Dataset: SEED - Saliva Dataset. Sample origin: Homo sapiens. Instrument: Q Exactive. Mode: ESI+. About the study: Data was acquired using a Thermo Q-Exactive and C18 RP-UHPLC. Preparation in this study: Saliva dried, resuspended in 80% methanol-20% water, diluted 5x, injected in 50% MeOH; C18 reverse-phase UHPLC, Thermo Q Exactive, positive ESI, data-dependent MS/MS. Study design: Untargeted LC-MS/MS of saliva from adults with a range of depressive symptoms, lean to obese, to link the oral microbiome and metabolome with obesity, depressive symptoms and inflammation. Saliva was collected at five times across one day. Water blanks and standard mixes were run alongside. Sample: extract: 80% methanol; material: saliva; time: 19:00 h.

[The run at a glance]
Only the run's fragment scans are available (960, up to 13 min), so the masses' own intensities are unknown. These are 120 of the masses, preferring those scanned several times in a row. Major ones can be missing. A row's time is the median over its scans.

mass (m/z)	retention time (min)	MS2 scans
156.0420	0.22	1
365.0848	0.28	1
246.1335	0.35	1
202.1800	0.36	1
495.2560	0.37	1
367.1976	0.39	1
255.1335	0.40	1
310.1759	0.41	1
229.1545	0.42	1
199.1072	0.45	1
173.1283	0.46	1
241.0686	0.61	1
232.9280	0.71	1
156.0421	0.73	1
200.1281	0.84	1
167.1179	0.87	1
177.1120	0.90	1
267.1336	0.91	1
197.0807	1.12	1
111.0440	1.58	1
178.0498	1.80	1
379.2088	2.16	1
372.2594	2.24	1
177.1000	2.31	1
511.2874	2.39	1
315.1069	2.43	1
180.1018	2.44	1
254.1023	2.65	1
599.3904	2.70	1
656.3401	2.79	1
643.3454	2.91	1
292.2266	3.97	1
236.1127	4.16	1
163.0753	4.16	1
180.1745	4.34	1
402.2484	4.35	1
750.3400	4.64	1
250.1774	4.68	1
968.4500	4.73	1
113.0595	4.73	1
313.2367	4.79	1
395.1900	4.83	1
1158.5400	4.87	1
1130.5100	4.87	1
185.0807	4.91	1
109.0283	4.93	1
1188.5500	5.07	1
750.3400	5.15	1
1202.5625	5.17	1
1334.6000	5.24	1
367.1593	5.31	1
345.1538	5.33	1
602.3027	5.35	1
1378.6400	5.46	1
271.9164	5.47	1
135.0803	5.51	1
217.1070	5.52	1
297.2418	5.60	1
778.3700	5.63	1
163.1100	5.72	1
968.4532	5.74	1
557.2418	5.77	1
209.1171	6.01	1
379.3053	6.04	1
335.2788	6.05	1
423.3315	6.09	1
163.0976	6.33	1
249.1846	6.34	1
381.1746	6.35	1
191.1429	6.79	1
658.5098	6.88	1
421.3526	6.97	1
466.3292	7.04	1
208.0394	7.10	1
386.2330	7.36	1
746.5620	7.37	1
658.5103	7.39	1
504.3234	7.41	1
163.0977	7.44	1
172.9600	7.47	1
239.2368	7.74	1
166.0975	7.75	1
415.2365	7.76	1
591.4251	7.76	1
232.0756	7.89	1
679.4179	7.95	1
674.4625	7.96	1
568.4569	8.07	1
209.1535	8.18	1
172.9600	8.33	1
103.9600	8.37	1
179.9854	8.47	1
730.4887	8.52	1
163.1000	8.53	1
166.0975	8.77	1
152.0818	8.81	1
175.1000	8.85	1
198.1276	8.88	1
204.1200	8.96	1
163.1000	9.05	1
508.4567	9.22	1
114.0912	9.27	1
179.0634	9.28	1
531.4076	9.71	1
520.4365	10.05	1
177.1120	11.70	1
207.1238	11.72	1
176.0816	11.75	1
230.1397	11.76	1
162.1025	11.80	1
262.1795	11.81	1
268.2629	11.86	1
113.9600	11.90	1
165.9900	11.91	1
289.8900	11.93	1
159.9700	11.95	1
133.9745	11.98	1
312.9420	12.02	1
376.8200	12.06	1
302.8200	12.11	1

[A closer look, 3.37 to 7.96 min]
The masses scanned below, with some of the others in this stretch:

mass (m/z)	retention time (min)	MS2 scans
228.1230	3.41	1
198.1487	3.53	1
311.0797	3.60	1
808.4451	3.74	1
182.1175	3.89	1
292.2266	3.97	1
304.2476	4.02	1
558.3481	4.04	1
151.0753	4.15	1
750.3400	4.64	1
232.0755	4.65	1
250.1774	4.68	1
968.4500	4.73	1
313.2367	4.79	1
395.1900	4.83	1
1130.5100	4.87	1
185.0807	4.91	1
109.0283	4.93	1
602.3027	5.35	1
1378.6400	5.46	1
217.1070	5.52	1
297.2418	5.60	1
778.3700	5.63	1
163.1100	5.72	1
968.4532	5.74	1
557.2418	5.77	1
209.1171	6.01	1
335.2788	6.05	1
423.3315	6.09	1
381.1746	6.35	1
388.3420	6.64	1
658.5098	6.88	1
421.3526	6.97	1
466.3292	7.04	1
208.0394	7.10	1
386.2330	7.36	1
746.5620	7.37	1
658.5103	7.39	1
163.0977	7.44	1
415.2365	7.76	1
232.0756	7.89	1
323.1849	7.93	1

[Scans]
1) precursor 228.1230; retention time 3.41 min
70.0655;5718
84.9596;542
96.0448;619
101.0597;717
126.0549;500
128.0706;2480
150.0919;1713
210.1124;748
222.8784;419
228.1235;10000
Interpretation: The ion is C11H18NO4+. Estimated probability 1.00.
Peaks:
70.0655 = C4H8N+
96.0448 = C5H6NO+
101.0597 = C5H9O2+
126.0549 = C6H8NO2+
128.0706 = C6H10NO2+
150.0919 = C9H12NO+ (loss of C2H6O3)
210.1124 = C11H16NO3+ (loss of H2O)
228.1235 = C11H18NO4+ precursor

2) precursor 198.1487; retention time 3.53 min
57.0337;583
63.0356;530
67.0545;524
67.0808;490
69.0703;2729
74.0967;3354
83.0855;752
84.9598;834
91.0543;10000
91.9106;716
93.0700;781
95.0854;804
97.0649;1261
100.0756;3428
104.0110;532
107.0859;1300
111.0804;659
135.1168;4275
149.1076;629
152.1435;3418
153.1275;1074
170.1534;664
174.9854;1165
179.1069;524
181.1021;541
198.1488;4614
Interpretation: The ion is C11H20NO2+. Estimated probability 0.96.
Peaks:
57.0337 = C3H5O+
67.0545 = C5H7+
69.0703 = C5H9+
74.0967 = C4H12N+
83.0855 = C6H11+
91.0543 = C7H7+
93.0700 = C7H9+
95.0854 = C7H11+
97.0649 = C6H9O+
100.0756 = C5H10NO+ (loss of C6H10O)
107.0859 = C8H11+ (loss of C3H9NO2)
111.0804 = C7H11O+ (loss of C4H9NO)
135.1168 = C10H15+ (loss of CH5NO2)
152.1435 = C10H18N+ (loss of CH2O2)
153.1275 = C10H17O+ (loss of CH3NO)
170.1534 = C10H20NO+ (loss of CO)
198.1488 = C11H20NO2+ precursor

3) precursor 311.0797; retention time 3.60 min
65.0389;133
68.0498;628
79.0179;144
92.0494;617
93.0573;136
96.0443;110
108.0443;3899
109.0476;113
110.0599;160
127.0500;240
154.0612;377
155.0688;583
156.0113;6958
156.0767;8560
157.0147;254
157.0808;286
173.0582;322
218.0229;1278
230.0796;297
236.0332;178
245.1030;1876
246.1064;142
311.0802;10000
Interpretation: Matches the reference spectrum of Sulfadimethoxine. Formula C12H14N4O4S, ion [M+H]+, structure COc1cc(NS(=O)(=O)c2ccc(N)cc2)nc(OC)n1. Ambiguous: Sulfadoxine (COc1ncnc(NS(=O)(=O)c2ccc(N)cc2)c1OC) fits too.
Peaks:
65.0389 = C5H5+
92.0494 = C6H6N+
108.0443 = C6H6NO+
110.0599 = C6H8NO+
127.0500 = C5H7N2O2+
154.0612 = C6H8N3O2+
156.0113 = C6H6NO2S+
156.0767 = C6H10N3O2+
218.0229 = C6H8N3O4S+ (loss of C6H7N)
245.1030 = C12H13N4O2+ (loss of H2O2S)
311.0802 = C12H15N4O4S+ precursor

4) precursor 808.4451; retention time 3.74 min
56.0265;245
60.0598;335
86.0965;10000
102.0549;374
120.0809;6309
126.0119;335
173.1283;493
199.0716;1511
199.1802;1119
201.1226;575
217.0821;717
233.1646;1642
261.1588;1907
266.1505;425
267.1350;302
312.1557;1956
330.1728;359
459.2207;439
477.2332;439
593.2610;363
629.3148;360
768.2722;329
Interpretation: Ion C38H62N7O12+, likely [M+H]+ of C38H61N7O12; structure open. Estimated probability 0.92.
Peaks:
86.0965 = C5H12N+
120.0809 = C8H10N+
173.1283 = C8H17N2O2+
199.0716 = C8H11N2O4+
199.1802 = C11H23N2O+
201.1226 = C9H17N2O3+
217.0821 = C8H13N2O5+
233.1646 = C14H21N2O+
261.1588 = C13H19N5O+•
266.1505 = C13H20N3O3+
312.1557 = C14H22N3O5+
459.2207 = C18H31N6O8+

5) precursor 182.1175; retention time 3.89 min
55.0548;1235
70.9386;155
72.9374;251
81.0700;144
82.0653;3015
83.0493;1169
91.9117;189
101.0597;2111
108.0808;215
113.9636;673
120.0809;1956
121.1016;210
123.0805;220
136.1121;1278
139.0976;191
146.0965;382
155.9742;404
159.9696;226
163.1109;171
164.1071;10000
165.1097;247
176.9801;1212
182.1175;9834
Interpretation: Ion C10H16NO2+, likely [M+H]+ of C10H15NO2; structure open. Estimated probability 0.99.
Possible structures for C10H15NO2 [M+H]+ (probability):
0.06 Cc1cccn1CCCCC(=O)O (in silico)
0.05 5-(3-methyl-1H-pyrrol-2-yl)pentanoic acid, Cc1cc[nH]c1CCCCC(=O)O
0.05 5-(3-methylpyrrol-1-yl)pentanoic acid, Cc1ccn(CCCCC(=O)O)c1
0.84 not listed
Peaks:
55.0548 = C4H7+
82.0653 = C5H8N+
83.0493 = C5H7O+ (loss of C5H9NO)
101.0597 = C5H9O2+ (loss of C5H7N)
120.0809 = C8H10N+ (loss of C2H6O2)
136.1121 = C9H14N+ (loss of CH2O2)
164.1071 = C10H14NO+ (loss of H2O)
182.1175 = C10H16NO2+ precursor

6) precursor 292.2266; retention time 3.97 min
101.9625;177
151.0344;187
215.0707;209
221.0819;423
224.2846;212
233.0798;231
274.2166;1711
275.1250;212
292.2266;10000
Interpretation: The ion is C18H30NO2+. Estimated probability 0.95.
Possible structures for C18H29NO2 [M+H]+ (probability):
0.16 Exaprolol, CC(C)NCC(O)COc1ccccc1C1CCCCC1
0.05 CNCCC1(C)C2CC3=C(C)C(=O)CC31C(C)C(CO)C2
0.05 CC12CCC3C(CCN4CC(O)CCC34C)C1CCC2=O
0.04 CC12CCC3C(CCC4CC(=O)NCC43C)C1CCC2O
0.70 not listed
Peaks:
274.2166 = C18H28NO+ (loss of H2O)
292.2266 = C18H30NO2+ precursor

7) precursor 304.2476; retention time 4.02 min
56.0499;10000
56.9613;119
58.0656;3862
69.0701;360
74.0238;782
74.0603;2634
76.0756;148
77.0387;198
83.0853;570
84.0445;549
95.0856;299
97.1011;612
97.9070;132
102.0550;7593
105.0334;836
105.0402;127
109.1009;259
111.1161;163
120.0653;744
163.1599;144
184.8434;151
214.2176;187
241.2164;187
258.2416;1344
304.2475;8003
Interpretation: Ion C16H34NO4+, likely [M+H]+ of C16H33NO4; structure open. Estimated probability 0.83.
Peaks:
56.0499 = C3H6N+
58.0656 = C3H8N+
74.0238 = C2H4NO2+
74.0603 = C3H8NO+
83.0853 = C6H11+
84.0445 = C4H6NO+
97.1011 = C7H13+
102.0550 = C4H8NO2+
105.0334 = C7H5O+
120.0653 = C4H10NO3+
304.2475 = C16H34NO4+ precursor

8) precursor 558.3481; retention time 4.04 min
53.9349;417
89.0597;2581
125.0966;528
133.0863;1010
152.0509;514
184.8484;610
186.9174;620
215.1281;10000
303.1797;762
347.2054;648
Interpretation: Ion C25H52NO12+, likely [M+NH4]+ of C25H48O12; structure open. Estimated probability 0.96.
Possible structures for C25H48O12 [M+NH4]+ (probability):
0.13 O=C(O)CCCCCCCC(=O)OCCOCCOCCOCCOCCOCCOCCOCCO (in silico)
0.09 O=C(CCCCCCCC(=O)OCCOCCOCCOCCO)OCCOCCOCCOCCO (in silico)
0.78 not listed
Peaks:
89.0597 = C4H9O2+
125.0966 = C8H13O+
133.0863 = C6H13O3+
215.1281 = C11H19O4+
303.1797 = C15H27O6+

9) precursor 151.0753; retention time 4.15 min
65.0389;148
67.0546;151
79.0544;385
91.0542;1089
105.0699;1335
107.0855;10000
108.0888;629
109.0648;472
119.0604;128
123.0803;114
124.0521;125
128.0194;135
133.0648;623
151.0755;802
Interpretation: Ion C9H11O2+, likely [M+H]+ of C9H10O2; structure open. Estimated probability 0.99.
Possible structures for C9H10O2 [M+H]+ (probability):
0.23 3,4-Dimethylbenzoic acid, Cc1ccc(C(=O)O)cc1C
0.09 Hydrocinnamic acid, O=C(O)CCc1ccccc1
0.08 3,5-dimethylbenzoic acid, Cc1cc(C)cc(C(=O)O)c1
0.07 2,3-dimethylbenzoic acid, Cc1cccc(C(=O)O)c1C
0.05 2,4-dimethylbenzoic acid, Cc1ccc(C(=O)O)c(C)c1
0.48 not listed
Peaks:
91.0542 = C7H7+ (loss of C2H4O2)
105.0699 = C8H9+ (loss of CH2O2)
107.0855 = C8H11+ (loss of CO2)
109.0648 = C7H9O+ (loss of C2H2O)
133.0648 = C9H9O+ (loss of H2O)
151.0755 = C9H11O2+ precursor

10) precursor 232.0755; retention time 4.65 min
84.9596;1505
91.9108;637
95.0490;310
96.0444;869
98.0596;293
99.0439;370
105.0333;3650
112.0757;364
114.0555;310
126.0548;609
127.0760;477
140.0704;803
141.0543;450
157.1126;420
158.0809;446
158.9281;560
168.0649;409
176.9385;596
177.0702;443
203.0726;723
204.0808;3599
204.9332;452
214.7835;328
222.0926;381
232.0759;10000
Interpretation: The ion is C16H10NO+. Another ion of the same compound would help confirm this.

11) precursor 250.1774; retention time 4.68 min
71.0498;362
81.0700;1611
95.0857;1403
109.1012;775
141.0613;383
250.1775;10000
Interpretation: The ion is C13H25NNaO2+. Another ion of the same compound would help confirm this. Estimated probability 0.98.
Peaks:
71.0498 = C4H7O+
81.0700 = C6H9+
95.0857 = C7H11+
109.1012 = C8H13+
250.1775 = C13H25NNaO2+ precursor

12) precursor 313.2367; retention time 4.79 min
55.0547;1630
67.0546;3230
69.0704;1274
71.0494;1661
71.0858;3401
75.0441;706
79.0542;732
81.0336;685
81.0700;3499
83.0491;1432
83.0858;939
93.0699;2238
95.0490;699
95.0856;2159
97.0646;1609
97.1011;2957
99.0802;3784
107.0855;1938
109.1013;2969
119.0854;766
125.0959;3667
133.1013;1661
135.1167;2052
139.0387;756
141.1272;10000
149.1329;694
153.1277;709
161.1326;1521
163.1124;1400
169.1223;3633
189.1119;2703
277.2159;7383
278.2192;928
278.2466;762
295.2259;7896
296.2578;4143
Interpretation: The ion is C18H33O4+. Estimated probability 1.00.
Possible structures for C18H32O4 [M+H]+ (probability):
0.08 CCCCCC(=O)CCCC(=O)CCCCCCCC(=O)O (in silico)
0.92 not listed
Peaks:
55.0547 = C4H7+
67.0546 = C5H7+
69.0704 = C5H9+
71.0494 = C4H7O+
71.0858 = C5H11+
75.0441 = C3H7O2+
79.0542 = C6H7+
81.0336 = C5H5O+
81.0700 = C6H9+
83.0491 = C5H7O+
83.0858 = C6H11+
93.0699 = C7H9+
95.0490 = C6H7O+
95.0856 = C7H11+
97.0646 = C6H9O+
97.1011 = C7H13+
99.0802 = C6H11O+
107.0855 = C8H11+
109.1013 = C8H13+
119.0854 = C9H11+
125.0959 = C8H13O+
133.1013 = C10H13+
135.1167 = C10H15+
139.0387 = C7H7O3+
141.1272 = C9H17O+
149.1329 = C11H17+
153.1277 = C10H17O+
161.1326 = C12H17+
163.1124 = C11H15O+
169.1223 = C10H17O2+
189.1119 = C9H17O4+
277.2159 = C18H29O2+ (loss of 2 H2O)
295.2259 = C18H31O3+ (loss of H2O)

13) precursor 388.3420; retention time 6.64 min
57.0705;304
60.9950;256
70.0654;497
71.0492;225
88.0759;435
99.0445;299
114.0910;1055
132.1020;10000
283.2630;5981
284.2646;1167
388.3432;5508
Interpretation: The ion is C22H46NO4+. Estimated probability 1.00.
Peaks:
70.0654 = C4H8N+
88.0759 = C4H10NO+
114.0910 = C6H12NO+
132.1020 = C6H14NO2+
283.2630 = C18H35O2+
388.3432 = C22H46NO4+ precursor

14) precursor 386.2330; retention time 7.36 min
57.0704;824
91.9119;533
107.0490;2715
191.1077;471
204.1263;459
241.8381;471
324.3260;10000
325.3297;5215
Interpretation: Low-mass fragments fit 107.0490 C7H7O+, 57.0704 C4H9+.

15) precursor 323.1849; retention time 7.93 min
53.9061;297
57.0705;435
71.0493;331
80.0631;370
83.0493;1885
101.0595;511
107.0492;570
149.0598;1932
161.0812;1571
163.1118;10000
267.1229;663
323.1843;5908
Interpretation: Ion formula probably C18H27O5+. Estimated probability 0.60.
Possible structures for C18H26O5 [M+H]+ (probability):
0.14 CC(C)(C)c1cc(CCC(=O)OCC2(CO)COC2)ccc1O (in silico)
0.86 not listed
Peaks:
57.0705 = C4H9+
83.0493 = C5H7O+
101.0595 = C5H9O2+
107.0492 = C7H7O+
149.0598 = C9H9O2+
161.0812 = C7H13O4+
163.1118 = C11H15O+
267.1229 = C14H19O5+ (loss of C4H8)
323.1843 = C18H27O5+ precursor

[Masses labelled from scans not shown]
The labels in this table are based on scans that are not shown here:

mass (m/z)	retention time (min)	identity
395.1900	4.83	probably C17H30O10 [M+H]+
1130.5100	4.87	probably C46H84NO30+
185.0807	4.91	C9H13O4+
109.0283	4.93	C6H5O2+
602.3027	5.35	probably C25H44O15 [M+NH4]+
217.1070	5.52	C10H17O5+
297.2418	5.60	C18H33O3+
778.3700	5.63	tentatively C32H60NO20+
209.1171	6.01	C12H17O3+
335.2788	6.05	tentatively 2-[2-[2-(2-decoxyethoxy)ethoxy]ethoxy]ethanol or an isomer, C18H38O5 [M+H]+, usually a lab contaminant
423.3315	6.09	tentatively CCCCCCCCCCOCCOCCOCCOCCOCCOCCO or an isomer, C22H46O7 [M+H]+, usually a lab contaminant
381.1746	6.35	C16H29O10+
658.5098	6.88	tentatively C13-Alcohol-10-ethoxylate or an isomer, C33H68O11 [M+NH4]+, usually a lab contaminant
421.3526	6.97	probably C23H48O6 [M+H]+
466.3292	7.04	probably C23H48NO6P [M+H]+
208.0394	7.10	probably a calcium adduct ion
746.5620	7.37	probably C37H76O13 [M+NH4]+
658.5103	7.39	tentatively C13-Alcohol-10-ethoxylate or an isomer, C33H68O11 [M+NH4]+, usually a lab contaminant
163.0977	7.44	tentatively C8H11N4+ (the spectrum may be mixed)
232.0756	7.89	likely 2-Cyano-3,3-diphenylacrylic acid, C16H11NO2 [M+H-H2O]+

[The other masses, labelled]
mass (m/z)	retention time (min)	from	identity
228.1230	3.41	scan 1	C11H18NO4+
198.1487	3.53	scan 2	C11H20NO2+
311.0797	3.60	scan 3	putatively Sulfadimethoxine or an isomer, C12H14N4O4S [M+H]+, often an added standard
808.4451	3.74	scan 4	probably C38H61N7O12 [M+H]+
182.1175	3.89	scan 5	probably C10H15NO2 [M+H]+
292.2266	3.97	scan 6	C18H30NO2+
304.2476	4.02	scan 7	probably C16H33NO4 [M+H]+
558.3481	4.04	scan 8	probably C25H48O12 [M+NH4]+
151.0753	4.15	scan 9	probably C9H10O2 [M+H]+
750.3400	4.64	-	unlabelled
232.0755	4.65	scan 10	probably C16H10NO+
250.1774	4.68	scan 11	probably C13H25NNaO2+
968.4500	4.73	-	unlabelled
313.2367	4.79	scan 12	C18H33O4+
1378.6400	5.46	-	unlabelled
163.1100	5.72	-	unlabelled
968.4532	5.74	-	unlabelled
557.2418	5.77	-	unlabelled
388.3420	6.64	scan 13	C22H46NO4+
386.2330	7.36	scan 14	unlabelled
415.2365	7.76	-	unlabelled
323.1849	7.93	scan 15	tentatively C18H27O5+